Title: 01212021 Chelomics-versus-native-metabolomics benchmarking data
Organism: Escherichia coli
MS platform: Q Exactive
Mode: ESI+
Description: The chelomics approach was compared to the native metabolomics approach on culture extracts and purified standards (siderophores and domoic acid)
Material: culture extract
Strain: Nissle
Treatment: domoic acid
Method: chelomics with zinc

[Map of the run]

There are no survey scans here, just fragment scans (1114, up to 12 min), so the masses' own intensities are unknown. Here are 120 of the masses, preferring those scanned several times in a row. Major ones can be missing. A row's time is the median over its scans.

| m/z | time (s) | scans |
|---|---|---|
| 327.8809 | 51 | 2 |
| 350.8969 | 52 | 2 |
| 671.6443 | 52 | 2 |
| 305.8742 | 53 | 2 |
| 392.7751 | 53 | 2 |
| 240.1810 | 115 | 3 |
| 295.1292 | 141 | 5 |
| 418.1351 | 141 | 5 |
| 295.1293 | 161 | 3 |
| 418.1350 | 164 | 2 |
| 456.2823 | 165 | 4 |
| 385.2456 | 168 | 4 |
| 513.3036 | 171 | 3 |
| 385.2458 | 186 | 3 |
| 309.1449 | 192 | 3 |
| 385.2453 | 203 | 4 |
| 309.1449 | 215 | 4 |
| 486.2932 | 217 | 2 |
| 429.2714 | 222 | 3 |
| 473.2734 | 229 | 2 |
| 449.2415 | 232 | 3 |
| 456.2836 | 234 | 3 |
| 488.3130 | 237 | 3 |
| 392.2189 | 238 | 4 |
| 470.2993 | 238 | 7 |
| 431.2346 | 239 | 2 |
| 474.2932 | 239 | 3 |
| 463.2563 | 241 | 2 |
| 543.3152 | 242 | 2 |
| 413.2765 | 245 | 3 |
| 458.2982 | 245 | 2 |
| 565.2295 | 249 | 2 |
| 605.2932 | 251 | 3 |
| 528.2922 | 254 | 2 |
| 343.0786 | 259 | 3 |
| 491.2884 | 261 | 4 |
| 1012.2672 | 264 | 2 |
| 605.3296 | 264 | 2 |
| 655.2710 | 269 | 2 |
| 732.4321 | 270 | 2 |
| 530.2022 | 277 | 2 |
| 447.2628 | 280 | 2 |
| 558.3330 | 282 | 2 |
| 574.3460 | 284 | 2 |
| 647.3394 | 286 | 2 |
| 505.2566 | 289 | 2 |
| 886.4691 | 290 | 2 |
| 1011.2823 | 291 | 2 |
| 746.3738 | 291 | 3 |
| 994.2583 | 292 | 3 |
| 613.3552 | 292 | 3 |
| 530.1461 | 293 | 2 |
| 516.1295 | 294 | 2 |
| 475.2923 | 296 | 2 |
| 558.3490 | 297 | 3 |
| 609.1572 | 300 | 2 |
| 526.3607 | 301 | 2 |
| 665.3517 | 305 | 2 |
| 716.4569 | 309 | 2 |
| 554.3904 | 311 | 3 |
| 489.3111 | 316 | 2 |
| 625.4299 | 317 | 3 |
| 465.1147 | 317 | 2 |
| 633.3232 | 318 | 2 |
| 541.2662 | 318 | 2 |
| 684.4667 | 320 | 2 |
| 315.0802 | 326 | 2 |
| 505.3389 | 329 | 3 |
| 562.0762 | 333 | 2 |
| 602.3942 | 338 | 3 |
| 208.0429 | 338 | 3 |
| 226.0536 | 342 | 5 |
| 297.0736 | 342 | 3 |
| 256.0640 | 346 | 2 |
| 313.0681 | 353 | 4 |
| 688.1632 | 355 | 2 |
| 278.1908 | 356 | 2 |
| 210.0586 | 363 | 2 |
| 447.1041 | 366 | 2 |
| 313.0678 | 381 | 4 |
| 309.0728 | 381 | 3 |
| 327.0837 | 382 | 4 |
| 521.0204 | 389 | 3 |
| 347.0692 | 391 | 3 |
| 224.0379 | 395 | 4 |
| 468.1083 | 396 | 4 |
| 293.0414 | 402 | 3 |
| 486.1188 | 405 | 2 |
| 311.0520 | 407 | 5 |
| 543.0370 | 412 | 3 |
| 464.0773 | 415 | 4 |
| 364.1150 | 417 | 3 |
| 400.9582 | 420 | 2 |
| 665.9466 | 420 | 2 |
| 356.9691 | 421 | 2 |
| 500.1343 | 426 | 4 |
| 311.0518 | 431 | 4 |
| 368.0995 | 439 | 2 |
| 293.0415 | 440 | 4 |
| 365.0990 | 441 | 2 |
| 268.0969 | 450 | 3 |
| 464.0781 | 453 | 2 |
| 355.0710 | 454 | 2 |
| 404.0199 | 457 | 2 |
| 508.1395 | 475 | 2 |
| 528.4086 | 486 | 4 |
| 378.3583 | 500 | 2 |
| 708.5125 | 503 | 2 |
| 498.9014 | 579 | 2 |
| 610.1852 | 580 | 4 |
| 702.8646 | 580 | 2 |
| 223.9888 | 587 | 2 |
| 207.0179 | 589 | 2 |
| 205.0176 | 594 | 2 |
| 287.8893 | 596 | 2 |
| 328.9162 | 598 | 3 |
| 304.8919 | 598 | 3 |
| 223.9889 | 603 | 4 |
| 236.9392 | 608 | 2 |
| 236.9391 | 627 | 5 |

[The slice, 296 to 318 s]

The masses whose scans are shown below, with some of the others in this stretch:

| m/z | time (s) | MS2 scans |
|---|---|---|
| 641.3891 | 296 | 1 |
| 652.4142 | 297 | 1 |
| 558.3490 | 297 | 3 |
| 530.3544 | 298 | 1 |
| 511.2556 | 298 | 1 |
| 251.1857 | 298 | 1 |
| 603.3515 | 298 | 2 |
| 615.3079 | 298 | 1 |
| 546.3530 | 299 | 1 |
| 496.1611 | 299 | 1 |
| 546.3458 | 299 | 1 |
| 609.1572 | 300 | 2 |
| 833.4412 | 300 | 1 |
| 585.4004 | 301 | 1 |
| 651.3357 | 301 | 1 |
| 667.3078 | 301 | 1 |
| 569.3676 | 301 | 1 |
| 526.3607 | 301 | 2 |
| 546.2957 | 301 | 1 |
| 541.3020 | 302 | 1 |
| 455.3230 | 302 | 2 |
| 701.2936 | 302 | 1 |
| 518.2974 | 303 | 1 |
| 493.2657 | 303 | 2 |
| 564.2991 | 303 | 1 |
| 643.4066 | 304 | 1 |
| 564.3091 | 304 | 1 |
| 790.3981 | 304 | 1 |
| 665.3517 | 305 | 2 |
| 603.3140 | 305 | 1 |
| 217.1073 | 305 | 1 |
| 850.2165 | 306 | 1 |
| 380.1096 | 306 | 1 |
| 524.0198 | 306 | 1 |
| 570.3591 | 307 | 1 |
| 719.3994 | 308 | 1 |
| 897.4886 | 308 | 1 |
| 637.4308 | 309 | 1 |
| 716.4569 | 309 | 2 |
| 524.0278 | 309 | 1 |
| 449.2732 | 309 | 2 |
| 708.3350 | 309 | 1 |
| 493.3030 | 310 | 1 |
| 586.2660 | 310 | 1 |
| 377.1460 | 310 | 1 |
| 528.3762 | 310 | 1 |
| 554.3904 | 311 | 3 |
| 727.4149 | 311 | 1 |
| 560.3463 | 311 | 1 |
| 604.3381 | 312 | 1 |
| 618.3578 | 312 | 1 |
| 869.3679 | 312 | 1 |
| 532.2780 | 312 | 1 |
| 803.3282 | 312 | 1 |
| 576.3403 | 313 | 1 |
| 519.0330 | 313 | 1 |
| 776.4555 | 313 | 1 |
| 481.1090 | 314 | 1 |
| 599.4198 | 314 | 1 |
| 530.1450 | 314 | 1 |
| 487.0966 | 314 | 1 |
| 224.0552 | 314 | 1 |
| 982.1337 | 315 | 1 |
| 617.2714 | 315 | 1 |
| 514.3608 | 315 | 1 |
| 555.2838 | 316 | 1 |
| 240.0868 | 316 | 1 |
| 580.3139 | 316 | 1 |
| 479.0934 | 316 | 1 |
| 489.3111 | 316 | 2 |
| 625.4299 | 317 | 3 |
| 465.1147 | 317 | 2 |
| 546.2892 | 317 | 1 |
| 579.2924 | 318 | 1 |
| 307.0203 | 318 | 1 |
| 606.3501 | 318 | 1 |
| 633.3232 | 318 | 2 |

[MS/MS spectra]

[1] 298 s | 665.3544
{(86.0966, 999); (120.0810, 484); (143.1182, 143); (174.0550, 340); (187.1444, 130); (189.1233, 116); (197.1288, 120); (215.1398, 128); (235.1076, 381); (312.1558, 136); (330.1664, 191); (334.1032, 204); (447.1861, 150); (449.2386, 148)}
By mass alone: 143.1182 C7H15N2O+, 120.0810 C8H10N+, 86.0966 C5H12N+. Possible markers: 120.0810 (phenylalanine immonium), 86.0966 (leucine or isoleucine immonium). No confident formula. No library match.

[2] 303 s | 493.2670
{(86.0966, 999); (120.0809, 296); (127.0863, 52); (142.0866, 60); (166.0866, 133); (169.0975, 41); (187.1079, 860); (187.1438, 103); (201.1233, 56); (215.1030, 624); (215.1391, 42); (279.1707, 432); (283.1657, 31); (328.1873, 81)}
C24H37N4O7+; most likely C24H36N4O7 as [M+H]+. No structure assigned.
Peak formulas, by exact mass:
m/z 86.0966 C5H12N+
m/z 120.0809 C8H10N+
m/z 127.0863 C6H11N2O+
m/z 142.0866 C7H12NO2+
m/z 166.0866 C9H12NO2+
m/z 169.0975 C8H13N2O2+
m/z 187.1079 C8H15N2O3+
m/z 187.1438 C9H19N2O2+
m/z 201.1233 C9H17N2O3+
m/z 215.1030 C9H15N2O4+
m/z 215.1391 C10H19N2O3+
m/z 279.1707 C15H23N2O3+
m/z 328.1873 C15H26N3O5+

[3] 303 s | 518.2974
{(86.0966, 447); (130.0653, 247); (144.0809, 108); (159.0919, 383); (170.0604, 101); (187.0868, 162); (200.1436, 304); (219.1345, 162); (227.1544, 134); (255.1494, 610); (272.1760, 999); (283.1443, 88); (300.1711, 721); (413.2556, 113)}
C26H40N5O6+; most likely C26H39N5O6 as [M+H]+. No structure assigned.
Peak formulas, by exact mass:
m/z 86.0966 C5H12N+
m/z 130.0653 C9H8N+
m/z 144.0809 C10H10N+
m/z 159.0919 C10H11N2+
m/z 170.0604 C11H8NO+
m/z 187.0868 C11H11N2O+
m/z 200.1436 C14H18N+
m/z 219.1345 C9H19N2O4+
m/z 227.1544 C15H19N2+
m/z 255.1494 C16H19N2O+
m/z 272.1760 C16H22N3O+
m/z 283.1443 C17H19N2O2+
m/z 300.1711 C17H22N3O2+
m/z 413.2556 C23H33N4O3+

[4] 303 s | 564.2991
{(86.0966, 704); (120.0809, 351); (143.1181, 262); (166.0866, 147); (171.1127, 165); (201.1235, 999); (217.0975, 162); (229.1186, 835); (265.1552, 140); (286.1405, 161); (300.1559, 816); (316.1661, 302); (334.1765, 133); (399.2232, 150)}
By mass alone: 143.1181 C7H15N2O+, 120.0809 C8H10N+, 86.0966 C5H12N+. Possible markers: 120.0809 (phenylalanine immonium), 86.0966 (leucine or isoleucine immonium). No confident formula. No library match.

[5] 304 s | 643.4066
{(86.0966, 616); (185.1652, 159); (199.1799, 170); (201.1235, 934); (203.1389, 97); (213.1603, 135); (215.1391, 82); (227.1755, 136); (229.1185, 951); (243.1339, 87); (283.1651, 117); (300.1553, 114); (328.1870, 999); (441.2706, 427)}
By mass alone: 86.0966 C5H12N+. Possible markers: 86.0966 (leucine or isoleucine immonium). Ranked ion formulas (unconfirmed): C35H55N4O7+ 0.09. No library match.

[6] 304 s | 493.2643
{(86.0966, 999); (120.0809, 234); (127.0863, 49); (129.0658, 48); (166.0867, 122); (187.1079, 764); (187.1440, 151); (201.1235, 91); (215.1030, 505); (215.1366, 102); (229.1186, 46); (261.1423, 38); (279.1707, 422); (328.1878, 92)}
C24H37N4O7+; most likely C24H36N4O7 as [M+H]+. No structure assigned. This scan alone may not settle the call.
Peak formulas, by exact mass:
m/z 86.0966 C5H12N+
m/z 120.0809 C8H10N+
m/z 127.0863 C6H11N2O+
m/z 129.0658 C5H9N2O2+
m/z 166.0867 C9H12NO2+
m/z 187.1079 C8H15N2O3+
m/z 187.1440 C9H19N2O2+
m/z 201.1235 C9H17N2O3+
m/z 215.1030 C9H15N2O4+
m/z 229.1186 C10H17N2O4+
m/z 279.1707 C15H23N2O3+
m/z 328.1878 C15H26N3O5+

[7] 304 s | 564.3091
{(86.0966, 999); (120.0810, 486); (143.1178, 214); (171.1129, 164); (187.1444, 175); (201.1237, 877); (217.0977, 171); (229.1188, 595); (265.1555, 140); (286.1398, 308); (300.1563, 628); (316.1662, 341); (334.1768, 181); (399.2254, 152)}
Ion formula probably C28H48NNaO7P+. The call may need more than this one scan.

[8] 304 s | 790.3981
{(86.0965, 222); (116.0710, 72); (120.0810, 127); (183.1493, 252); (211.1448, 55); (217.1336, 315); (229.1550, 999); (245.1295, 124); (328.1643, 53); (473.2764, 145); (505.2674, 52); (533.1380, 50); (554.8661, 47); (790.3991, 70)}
By mass alone: 120.0810 C8H10N+, 116.0710 C5H10NO2+, 86.0965 C5H12N+. Possible markers: 86.0965 (leucine or isoleucine immonium). No confident formula. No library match.

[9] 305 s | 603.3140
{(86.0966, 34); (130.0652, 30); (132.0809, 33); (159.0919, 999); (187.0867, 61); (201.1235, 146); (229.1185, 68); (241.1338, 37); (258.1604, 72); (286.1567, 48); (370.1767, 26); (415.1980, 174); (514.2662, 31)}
Ion formula probably C29H43N6O8+.
Peak formulas, by exact mass:
m/z 159.0919 C10H11N2+
m/z 187.0867 C11H11N2O+
m/z 201.1235 C9H17N2O3+
m/z 229.1185 C10H17N2O4+
m/z 258.1604 C15H20N3O+
m/z 415.1980 C21H27N4O5+

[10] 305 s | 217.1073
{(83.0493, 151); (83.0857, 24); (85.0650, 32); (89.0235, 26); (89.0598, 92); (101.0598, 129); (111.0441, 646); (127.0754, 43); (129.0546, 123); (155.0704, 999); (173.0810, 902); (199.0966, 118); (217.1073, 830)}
[M+H]+ of C10H16O5; best candidate, uncertain: Lactone G (AA-DEG), O=C1CCCCC(=O)OCCOCCO1.
Candidates for C10H16O5 [M+H]+, with the chance of each:
Lactone G (AA-DEG), O=C1CCCCC(=O)OCCOCCO1: 63%
not listed: 37%
Peak formulas, by exact mass:
m/z 83.0493 C5H7O+
m/z 89.0598 C4H9O2+
m/z 101.0598 C5H9O2+
m/z 111.0441 C6H7O2+
m/z 127.0754 C7H11O2+
m/z 129.0546 C6H9O3+
m/z 155.0704 C8H11O3+
m/z 173.0810 C8H13O4+
m/z 199.0966 C10H15O4+
m/z 217.1073 C10H17O5+ (precursor)

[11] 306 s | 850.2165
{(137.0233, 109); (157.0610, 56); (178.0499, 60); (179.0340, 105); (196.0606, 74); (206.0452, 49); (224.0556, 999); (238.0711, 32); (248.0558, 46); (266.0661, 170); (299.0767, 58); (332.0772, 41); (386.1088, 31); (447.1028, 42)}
[M+H]+ of C36H39N3O21; a weak lead is O=C(NC(COC(=O)C(COC(=O)C(CO)NC(=O)c1cccc(O)c1O)NC(=O)c1cccc(O)c1O)C(=O)O)c1cc(C2OC(CO)C(O)C(O)C2O)cc(O)c1O or something close to it. Likely class: Peptidomimetics.
Candidates for C36H39N3O21 [M+H]+, with the chance of each:
O=C(NC(COC(=O)C(COC(=O)C(CO)NC(=O)c1cccc(O)c1O)NC(=O)c1cccc(O)c1O)C(=O)O)c1cc(C2OC(CO)C(O)C(O)C2O)cc(O)c1O: 18%
not listed: 82%
Peak formulas, by exact mass:
m/z 137.0233 C7H5O3+
m/z 157.0610 C6H9N2O3+
m/z 178.0499 C9H8NO3+
m/z 179.0340 C9H7O4+
m/z 196.0606 C9H10NO4+
m/z 206.0452 C10H8NO4+
m/z 224.0556 C10H10NO5+
m/z 248.0558 C12H10NO5+
m/z 266.0661 C12H12NO6+
m/z 299.0767 C13H15O8+
m/z 332.0772 C16H14NO7+

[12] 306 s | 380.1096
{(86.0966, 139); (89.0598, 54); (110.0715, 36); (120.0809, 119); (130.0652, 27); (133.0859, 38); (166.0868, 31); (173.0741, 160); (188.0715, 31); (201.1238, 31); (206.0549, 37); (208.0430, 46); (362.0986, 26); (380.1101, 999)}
Mass differences fit H2O to 362.0986. By mass alone: 166.0868 C9H12NO2+, 133.0859 C6H13O3+, 130.0652 C9H8N+, 120.0809 C8H10N+, 110.0715 C5H8N3+, 89.0598 C4H9O2+, 86.0966 C5H12N+. Possible markers: 133.0859 (polyethylene glycol unit), 130.0652 (indole methylene), 120.0809 (phenylalanine immonium). No confident formula. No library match.

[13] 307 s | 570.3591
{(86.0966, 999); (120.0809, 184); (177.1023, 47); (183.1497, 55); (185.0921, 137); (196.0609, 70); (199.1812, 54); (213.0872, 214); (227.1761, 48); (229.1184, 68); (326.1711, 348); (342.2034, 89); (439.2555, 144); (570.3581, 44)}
By mass alone: 120.0809 C8H10N+, 86.0966 C5H12N+. Possible markers: 120.0809 (phenylalanine immonium), 86.0966 (leucine or isoleucine immonium). No confident formula. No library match.

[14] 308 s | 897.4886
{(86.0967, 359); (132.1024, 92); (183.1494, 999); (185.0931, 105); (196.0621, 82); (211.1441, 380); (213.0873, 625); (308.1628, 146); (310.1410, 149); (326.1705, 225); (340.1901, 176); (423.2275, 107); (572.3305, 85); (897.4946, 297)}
By mass alone: 132.1024 C6H14NO2+, 86.0967 C5H12N+. Possible markers: 86.0967 (leucine or isoleucine immonium). No confident formula. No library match.

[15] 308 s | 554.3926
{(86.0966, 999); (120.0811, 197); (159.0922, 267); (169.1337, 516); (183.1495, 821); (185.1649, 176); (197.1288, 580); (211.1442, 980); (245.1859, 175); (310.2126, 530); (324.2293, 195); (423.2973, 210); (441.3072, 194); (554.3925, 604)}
C28H52N5O6+; most likely C28H51N5O6 as [M+H]+. No structure assigned. Likely class: Polypeptides.
Peak formulas, by exact mass:
m/z 86.0966 C5H12N+
m/z 120.0811 C8H10N+
m/z 159.0922 C10H11N2+
m/z 169.1337 C9H17N2O+
m/z 183.1495 C10H19N2O+
m/z 185.1649 C10H21N2O+
m/z 197.1288 C10H17N2O2+
m/z 211.1442 C11H19N2O2+
m/z 245.1859 C12H25N2O3+
m/z 310.2126 C16H28N3O3+
m/z 324.2293 C17H30N3O3+
m/z 423.2973 C22H39N4O4+
m/z 441.3072 C22H41N4O5+
m/z 554.3925 C28H52N5O6+ (precursor)

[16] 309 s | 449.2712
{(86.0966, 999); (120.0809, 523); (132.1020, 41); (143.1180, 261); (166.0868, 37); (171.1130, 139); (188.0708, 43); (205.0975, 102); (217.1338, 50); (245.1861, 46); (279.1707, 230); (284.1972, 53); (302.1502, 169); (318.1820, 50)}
By mass alone: 171.1130 C8H15N2O2+, 143.1180 C7H15N2O+, 120.0809 C8H10N+, 86.0966 C5H12N+. Possible markers: 120.0809 (phenylalanine immonium), 86.0966 (leucine or isoleucine immonium). No confident formula. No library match.

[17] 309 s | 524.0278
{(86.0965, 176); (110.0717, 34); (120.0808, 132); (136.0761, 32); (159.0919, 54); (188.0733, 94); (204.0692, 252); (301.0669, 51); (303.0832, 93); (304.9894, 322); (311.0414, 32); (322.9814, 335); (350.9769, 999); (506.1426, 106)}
By mass alone: 159.0919 C10H11N2+, 120.0808 C8H10N+, 86.0965 C5H12N+. Possible markers: 86.0965 (leucine or isoleucine immonium). Ranked ion formulas (unconfirmed): C12H16N5NaO15P+ 0.09. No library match.

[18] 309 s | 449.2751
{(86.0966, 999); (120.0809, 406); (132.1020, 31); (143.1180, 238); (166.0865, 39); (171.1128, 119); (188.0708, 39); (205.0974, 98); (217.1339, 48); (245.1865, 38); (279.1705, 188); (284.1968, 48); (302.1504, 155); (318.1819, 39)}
C23H37N4O5+; most likely C23H36N4O5 as [M+H]+. No structure assigned.
Peak formulas, by exact mass:
m/z 86.0966 C5H12N+
m/z 120.0809 C8H10N+
m/z 143.1180 C7H15N2O+
m/z 171.1128 C8H15N2O2+
m/z 205.0974 C11H13N2O2+
m/z 217.1339 C13H17N2O+
m/z 279.1705 C15H23N2O3+
m/z 284.1968 C14H26N3O3+
m/z 302.1504 C16H20N3O3+

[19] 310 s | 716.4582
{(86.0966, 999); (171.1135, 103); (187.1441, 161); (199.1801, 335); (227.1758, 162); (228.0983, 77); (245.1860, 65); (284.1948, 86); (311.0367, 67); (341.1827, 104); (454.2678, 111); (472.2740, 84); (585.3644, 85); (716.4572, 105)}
C33H62N7O10+; most likely C33H61N7O10 as [M+H]+. No structure assigned.
Peak formulas, by exact mass:
m/z 86.0966 C5H12N+
m/z 171.1135 C8H15N2O2+
m/z 187.1441 C9H19N2O2+
m/z 199.1801 C11H23N2O+
m/z 227.1758 C12H23N2O2+
m/z 228.0983 C9H14N3O4+
m/z 245.1860 C12H25N2O3+
m/z 311.0367 C9H7N6O7+
m/z 341.1827 C15H25N4O5+
m/z 454.2678 C21H36N5O6+
m/z 472.2740 C16H38N7O9+
m/z 716.4572 C33H62N7O10+ (precursor)

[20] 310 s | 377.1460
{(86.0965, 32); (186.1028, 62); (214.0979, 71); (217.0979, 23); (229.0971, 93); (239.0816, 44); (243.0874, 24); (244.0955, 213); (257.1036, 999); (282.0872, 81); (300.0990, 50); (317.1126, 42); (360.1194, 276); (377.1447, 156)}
Likely Riboflavin, Cc1cc2nc3c(=O)[nH]c(=O)nc-3n(CC(O)C(O)C(O)CO)c2cc1C (C17H20N4O6, [M+H]+). Likely class: Pteridines and derivatives.
Candidates for C17H20N4O6 [M+H]+, with the chance of each:
Riboflavin, Cc1cc2nc3c(=O)[nH]c(=O)nc-3n(CC(O)C(O)C(O)CO)c2cc1C: 81%
not listed: 19%
Peak formulas, by exact mass:
m/z 186.1028 C11H12N3+
m/z 214.0979 C12H12N3O+
m/z 229.0971 C13H13N2O2+
m/z 239.0816 C14H11N2O2+
m/z 257.1036 C13H13N4O2+ from *Cn1c2nc(=O)[nH]c(=O)c-2nc2cc(C)c(C)cc21
m/z 282.0872 C15H12N3O3+
m/z 300.0990 C15H14N3O4+
m/z 317.1126 C16H17N2O5+
m/z 360.1194 C17H18N3O6+
m/z 377.1447 C17H21N4O6+ (precursor)

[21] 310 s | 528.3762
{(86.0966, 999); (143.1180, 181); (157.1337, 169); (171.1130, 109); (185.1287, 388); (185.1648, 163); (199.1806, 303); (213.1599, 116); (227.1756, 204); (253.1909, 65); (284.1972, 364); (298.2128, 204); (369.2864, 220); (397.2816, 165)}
[M+H]+ of C26H49N5O6; a weak lead is CC(C)CC(N)C(=O)NC(C(=O)NC(C)C(=O)NC(CC(C)C)C(=O)NC(CC(C)C)C(=O)O)C(C)C or something close to it.
Peak formulas, by exact mass:
m/z 86.0966 C5H12N+
m/z 143.1180 C7H15N2O+
m/z 157.1337 C8H17N2O+
m/z 171.1130 C8H15N2O2+
m/z 185.1287 C9H17N2O2+
m/z 185.1648 C10H21N2O+
m/z 199.1806 C11H23N2O+
m/z 213.1599 C11H21N2O2+
m/z 227.1756 C12H23N2O2+
m/z 253.1909 C14H25N2O2+
m/z 284.1972 C14H26N3O3+
m/z 298.2128 C15H28N3O3+
m/z 369.2864 C19H37N4O3+
m/z 397.2816 C20H37N4O4+

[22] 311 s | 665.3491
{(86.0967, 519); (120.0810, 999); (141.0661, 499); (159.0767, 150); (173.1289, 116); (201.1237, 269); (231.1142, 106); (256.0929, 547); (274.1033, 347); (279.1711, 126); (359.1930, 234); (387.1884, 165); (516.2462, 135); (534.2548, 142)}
C31H49N6O10+; most likely C31H48N6O10 as [M+H]+. No structure assigned.
Peak formulas, by exact mass:
m/z 86.0967 C5H12N+
m/z 120.0810 C8H10N+
m/z 141.0661 C6H9N2O2+
m/z 159.0767 C6H11N2O3+
m/z 173.1289 C8H17N2O2+
m/z 201.1237 C9H17N2O3+
m/z 256.0929 C10H14N3O5+
m/z 274.1033 C10H16N3O6+
m/z 279.1711 C15H23N2O3+
m/z 387.1884 C16H27N4O7+
m/z 516.2462 C25H34N5O7+
m/z 534.2548 C25H36N5O8+

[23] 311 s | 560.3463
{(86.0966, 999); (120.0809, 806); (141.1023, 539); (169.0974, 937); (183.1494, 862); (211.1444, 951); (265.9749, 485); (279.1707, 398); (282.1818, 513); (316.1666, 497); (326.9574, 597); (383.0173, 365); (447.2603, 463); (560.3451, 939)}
C29H46N5O6+; most likely C29H45N5O6 as [M+H]+. No structure assigned. Likely class: Polypeptides.
Peak formulas, by exact mass:
m/z 86.0966 C5H12N+
m/z 120.0809 C8H10N+
m/z 141.1023 C7H13N2O+
m/z 169.0974 C8H13N2O2+
m/z 183.1494 C10H19N2O+
m/z 211.1444 C11H19N2O2+
m/z 279.1707 C15H23N2O3+
m/z 282.1818 C14H24N3O3+
m/z 316.1666 C17H22N3O3+
m/z 447.2603 C23H35N4O5+
m/z 560.3451 C29H46N5O6+ (precursor)

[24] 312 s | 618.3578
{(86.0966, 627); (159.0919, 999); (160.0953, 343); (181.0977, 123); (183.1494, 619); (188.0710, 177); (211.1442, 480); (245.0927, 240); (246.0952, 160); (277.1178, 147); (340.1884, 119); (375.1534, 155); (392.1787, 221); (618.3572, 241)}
By mass alone: 159.0919 C10H11N2+, 86.0966 C5H12N+. Possible markers: 159.0919 (tryptophan immonium), 86.0966 (leucine or isoleucine immonium). No confident formula. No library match.

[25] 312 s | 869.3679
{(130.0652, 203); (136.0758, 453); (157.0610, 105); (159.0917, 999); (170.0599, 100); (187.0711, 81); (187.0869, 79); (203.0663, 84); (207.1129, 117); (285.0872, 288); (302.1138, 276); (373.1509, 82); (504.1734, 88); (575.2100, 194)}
C40H53N8O14+; most likely C40H52N8O14 as [M+H]+. No structure assigned.
Peak formulas, by exact mass:
m/z 130.0652 C9H8N+
m/z 136.0758 C8H10NO+
m/z 157.0610 C6H9N2O3+
m/z 159.0917 C10H11N2+
m/z 170.0599 C11H8NO+
m/z 187.0711 C7H11N2O4+
m/z 187.0869 C11H11N2O+
m/z 203.0663 C7H11N2O5+
m/z 207.1129 C11H15N2O2+
m/z 285.0872 C15H13N2O4+
m/z 302.1138 C15H16N3O4+

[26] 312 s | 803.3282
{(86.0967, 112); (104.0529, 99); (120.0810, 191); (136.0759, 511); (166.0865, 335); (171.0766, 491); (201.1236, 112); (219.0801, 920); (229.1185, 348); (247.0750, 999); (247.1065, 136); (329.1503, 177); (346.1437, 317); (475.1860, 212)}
By mass alone: 171.0766 C7H11N2O3+, 136.0759 C8H10NO+, 120.0810 C8H10N+, 86.0967 C5H12N+. Possible markers: 136.0759 (tyrosine immonium), 120.0810 (phenylalanine immonium). No confident formula. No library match.

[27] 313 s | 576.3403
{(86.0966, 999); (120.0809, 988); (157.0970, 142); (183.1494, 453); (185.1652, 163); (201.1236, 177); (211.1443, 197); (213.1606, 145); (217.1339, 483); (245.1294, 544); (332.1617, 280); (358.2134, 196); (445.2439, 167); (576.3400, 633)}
By mass alone: 120.0809 C8H10N+, 86.0966 C5H12N+. Possible markers: 120.0809 (phenylalanine immonium), 86.0966 (leucine or isoleucine immonium). No confident formula. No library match.

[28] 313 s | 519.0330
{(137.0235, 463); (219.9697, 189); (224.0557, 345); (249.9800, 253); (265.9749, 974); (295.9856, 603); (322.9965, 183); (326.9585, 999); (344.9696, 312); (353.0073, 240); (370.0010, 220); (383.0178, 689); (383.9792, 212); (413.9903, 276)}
No confident formula. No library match.

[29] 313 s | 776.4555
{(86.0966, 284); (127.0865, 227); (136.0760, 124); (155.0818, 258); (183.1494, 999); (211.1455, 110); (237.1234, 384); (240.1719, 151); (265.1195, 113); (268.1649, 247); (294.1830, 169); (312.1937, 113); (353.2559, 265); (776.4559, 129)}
C38H62N7O10+; most likely C38H61N7O10 as [M+H]+. No structure assigned.
Peak formulas, by exact mass:
m/z 86.0966 C5H12N+
m/z 127.0865 C6H11N2O+
m/z 136.0760 C8H10NO+
m/z 155.0818 C7H11N2O2+
m/z 183.1494 C10H19N2O+
m/z 237.1234 C12H17N2O3+
m/z 240.1719 C12H22N3O2+
m/z 294.1830 C17H26O4+•
m/z 312.1937 C16H22N7+
m/z 353.2559 C18H33N4O3+
m/z 776.4559 C38H62N7O10+ (precursor)

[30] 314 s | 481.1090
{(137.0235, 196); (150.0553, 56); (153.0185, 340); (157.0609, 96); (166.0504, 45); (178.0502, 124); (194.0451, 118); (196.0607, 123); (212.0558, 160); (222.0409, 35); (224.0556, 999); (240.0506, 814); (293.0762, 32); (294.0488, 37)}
Ranked ion formulas (unconfirmed): C20H21N2O12+ 0.72; C14H22N6O11P+ 0.19. If right, neutral C20H20N2O12, [M+H]+. Under C20H21N2O12+: peaks explained: 240.0506 C10H10NO6+, 224.0556 C10H10NO5+, 212.0558 C9H10NO5+, 196.0607 C9H10NO4+, 194.0451 C9H8NO4+, 178.0502 C9H8NO3+, 166.0504 C8H8NO3+, 157.0609 C6H9N2O3+, 153.0185 C7H5O4+, 150.0553 C8H8NO2+, 137.0235 C7H5O3+. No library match.

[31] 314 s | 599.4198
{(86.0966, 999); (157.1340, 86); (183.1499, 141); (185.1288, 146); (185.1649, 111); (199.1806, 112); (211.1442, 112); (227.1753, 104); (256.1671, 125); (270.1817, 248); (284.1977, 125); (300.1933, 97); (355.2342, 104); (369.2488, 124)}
By mass alone: 157.1340 C8H17N2O+, 86.0966 C5H12N+. Possible markers: 86.0966 (leucine or isoleucine immonium). No confident formula. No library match.

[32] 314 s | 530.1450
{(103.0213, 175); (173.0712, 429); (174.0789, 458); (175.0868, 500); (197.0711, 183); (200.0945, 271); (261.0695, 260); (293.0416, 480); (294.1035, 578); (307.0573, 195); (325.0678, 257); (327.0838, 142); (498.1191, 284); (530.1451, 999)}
Mass differences fit CH4O to 498.1191. Ranked ion formulas (unconfirmed): C21H28N3O11S+ 0.59. If right, neutral C21H27N3O11S, [M+H]+. Under C21H28N3O11S+: assigned product ions: 498.1191 C20H24N3O10S+, 327.0838 C13H15N2O8+, 325.0678 C13H13N2O8+, 197.0711 C12H9N2O+, 175.0868 C10H11N2O+, 173.0712 C10H9N2O+, 103.0213 C4H7OS+. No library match.

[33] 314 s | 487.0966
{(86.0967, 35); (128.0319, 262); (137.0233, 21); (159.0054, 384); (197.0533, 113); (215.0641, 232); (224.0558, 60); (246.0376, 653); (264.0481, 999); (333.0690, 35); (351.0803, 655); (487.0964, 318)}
Likely 2,3-dihydroxy-N-benzoylserine dimer, O=C(NC(COC(=O)C(CO)NC(=O)c1cccc(O)c1O)C(=O)O)c1cccc(O)c1O (C20H20N2O11, [M+Na]+). Likely class: Peptidomimetics.
Candidates for C20H20N2O11 [M+Na]+, with the chance of each:
2,3-dihydroxy-N-benzoylserine dimer, O=C(NC(COC(=O)C(CO)NC(=O)c1cccc(O)c1O)C(=O)O)c1cccc(O)c1O: 74%
not listed: 26%
Peak formulas, by exact mass:
m/z 128.0319 C3H7NNaO3+
m/z 159.0054 C7H4NaO3+
m/z 197.0533 C6H10N2NaO4+
m/z 215.0641 C6H12N2NaO5+
m/z 224.0558 C10H10NO5+
m/z 246.0376 C10H9NNaO5+
m/z 264.0481 C10H11NNaO6+
m/z 351.0803 C13H16N2NaO8+
m/z 487.0964 C20H20N2NaO11+ (precursor)

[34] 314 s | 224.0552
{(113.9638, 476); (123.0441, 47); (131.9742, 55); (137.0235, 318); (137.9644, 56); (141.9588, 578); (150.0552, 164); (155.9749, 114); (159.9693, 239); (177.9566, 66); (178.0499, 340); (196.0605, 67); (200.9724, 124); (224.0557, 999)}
C10H10NO5+; most likely C10H9NO5 as [M+H]+. No structure assigned.

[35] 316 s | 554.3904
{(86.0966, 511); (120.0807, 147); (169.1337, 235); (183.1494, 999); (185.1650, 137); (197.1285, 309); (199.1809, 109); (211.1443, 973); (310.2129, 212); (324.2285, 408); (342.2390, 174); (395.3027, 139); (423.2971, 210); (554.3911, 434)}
C28H52N5O6+; most likely C28H51N5O6 as [M+H]+. No structure assigned.
Peak formulas, by exact mass:
m/z 86.0966 C5H12N+
m/z 120.0807 C8H10N+
m/z 169.1337 C9H17N2O+
m/z 183.1494 C10H19N2O+
m/z 185.1650 C10H21N2O+
m/z 197.1285 C10H17N2O2+
m/z 199.1809 C11H23N2O+
m/z 211.1443 C11H19N2O2+
m/z 310.2129 C16H28N3O3+
m/z 324.2285 C17H30N3O3+
m/z 342.2390 C17H32N3O4+
m/z 395.3027 C21H39N4O3+
m/z 423.2971 C22H39N4O4+
m/z 554.3911 C28H52N5O6+ (precursor)

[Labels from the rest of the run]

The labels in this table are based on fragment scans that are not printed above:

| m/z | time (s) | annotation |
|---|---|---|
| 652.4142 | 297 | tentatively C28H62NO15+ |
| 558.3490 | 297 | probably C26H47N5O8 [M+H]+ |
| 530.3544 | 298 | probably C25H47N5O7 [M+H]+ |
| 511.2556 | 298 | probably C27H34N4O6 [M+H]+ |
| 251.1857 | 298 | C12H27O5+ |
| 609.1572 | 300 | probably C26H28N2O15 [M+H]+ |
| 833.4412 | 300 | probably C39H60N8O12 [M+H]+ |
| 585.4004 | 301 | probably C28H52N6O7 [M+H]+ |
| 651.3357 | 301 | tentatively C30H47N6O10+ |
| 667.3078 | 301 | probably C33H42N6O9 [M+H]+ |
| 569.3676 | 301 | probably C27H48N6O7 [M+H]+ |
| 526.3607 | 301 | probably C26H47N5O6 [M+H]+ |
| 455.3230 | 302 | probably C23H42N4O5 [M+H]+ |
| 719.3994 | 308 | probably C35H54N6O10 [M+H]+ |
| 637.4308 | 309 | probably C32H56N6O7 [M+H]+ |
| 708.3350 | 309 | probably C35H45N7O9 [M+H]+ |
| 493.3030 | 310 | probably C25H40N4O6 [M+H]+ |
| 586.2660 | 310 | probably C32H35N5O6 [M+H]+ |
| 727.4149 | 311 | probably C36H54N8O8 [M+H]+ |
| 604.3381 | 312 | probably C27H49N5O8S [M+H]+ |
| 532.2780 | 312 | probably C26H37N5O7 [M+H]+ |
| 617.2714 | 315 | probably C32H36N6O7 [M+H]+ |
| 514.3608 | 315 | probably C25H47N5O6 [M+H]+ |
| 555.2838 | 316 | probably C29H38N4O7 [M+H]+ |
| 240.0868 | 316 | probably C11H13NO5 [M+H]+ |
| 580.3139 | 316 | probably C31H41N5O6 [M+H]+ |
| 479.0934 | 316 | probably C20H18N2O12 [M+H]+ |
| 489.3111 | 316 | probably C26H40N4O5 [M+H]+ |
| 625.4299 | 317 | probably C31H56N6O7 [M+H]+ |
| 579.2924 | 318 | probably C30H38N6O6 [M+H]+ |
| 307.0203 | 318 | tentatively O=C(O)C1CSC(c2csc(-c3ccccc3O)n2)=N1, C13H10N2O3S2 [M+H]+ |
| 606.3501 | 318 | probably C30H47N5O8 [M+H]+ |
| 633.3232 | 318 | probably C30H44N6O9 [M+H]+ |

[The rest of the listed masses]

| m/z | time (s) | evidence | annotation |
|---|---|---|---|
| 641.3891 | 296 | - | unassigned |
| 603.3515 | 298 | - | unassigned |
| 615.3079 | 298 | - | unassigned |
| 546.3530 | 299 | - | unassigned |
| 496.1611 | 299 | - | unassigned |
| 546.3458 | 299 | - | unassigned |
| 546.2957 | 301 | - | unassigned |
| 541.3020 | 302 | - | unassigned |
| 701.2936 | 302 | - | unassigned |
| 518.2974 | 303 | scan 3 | probably C26H39N5O6 [M+H]+ |
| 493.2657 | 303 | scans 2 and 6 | probably C24H36N4O7 [M+H]+ |
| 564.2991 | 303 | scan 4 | unassigned |
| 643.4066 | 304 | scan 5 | unassigned |
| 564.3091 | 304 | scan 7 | tentatively C28H48NNaO7P+ |
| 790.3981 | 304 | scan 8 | unassigned |
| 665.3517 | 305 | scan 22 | probably C31H48N6O10 [M+H]+ |
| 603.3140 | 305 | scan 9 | tentatively C29H43N6O8+ |
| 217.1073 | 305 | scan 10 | tentatively Lactone G (AA-DEG), C10H16O5 [M+H]+, usually a lab contaminant |
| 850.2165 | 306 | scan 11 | tentatively O=C(NC(COC(=O)C(COC(=O)C(CO)NC(=O)c1cccc(O)c1O)NC(=O)c1cccc(O)c1O)C(=O)O)c1cc(C2OC(CO)C(O)C(O)C2O)cc(O)c1O or an isomer, C36H39N3O21 [M+H]+ |
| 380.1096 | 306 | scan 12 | unassigned |
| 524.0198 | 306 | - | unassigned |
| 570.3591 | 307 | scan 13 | unassigned |
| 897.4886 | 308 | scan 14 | unassigned |
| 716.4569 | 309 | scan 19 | probably C33H61N7O10 [M+H]+ |
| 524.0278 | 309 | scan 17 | unassigned |
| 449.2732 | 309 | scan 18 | probably C23H36N4O5 [M+H]+ |
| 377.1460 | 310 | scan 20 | likely Riboflavin, C17H20N4O6 [M+H]+ |
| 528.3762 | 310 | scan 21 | tentatively CC(C)CC(N)C(=O)NC(C(=O)NC(C)C(=O)NC(CC(C)C)C(=O)NC(CC(C)C)C(=O)O)C(C)C or an isomer, C26H49N5O6 [M+H]+ |
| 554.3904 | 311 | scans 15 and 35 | probably C28H51N5O6 [M+H]+ |
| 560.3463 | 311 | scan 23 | probably C29H45N5O6 [M+H]+ |
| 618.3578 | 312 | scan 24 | unassigned |
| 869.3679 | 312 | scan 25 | probably C40H52N8O14 [M+H]+ |
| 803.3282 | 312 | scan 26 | unassigned |
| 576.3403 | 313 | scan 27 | unassigned |
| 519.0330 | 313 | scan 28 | unassigned |
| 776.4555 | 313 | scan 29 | probably C38H61N7O10 [M+H]+ |
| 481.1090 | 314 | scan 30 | unassigned |
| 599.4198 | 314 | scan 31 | unassigned |
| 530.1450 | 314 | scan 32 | unassigned |
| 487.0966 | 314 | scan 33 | likely 2,3-dihydroxy-N-benzoylserine dimer, C20H20N2O11 [M+Na]+ |
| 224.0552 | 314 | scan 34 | probably C10H9NO5 [M+H]+ |
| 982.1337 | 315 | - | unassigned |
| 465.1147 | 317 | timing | probably [M+H]+ of the molecule that gives 487.0966 (likely 2,3-dihydroxy-N-benzoylserine dimer) |
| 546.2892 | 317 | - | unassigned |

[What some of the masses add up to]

- At 314 s, 2 masses probably come from one molecule, likely 2,3-dihydroxy-N-benzoylserine dimer (C20H20N2O11): 487.0966 [M+Na]+ and 465.1147 [M+H]+.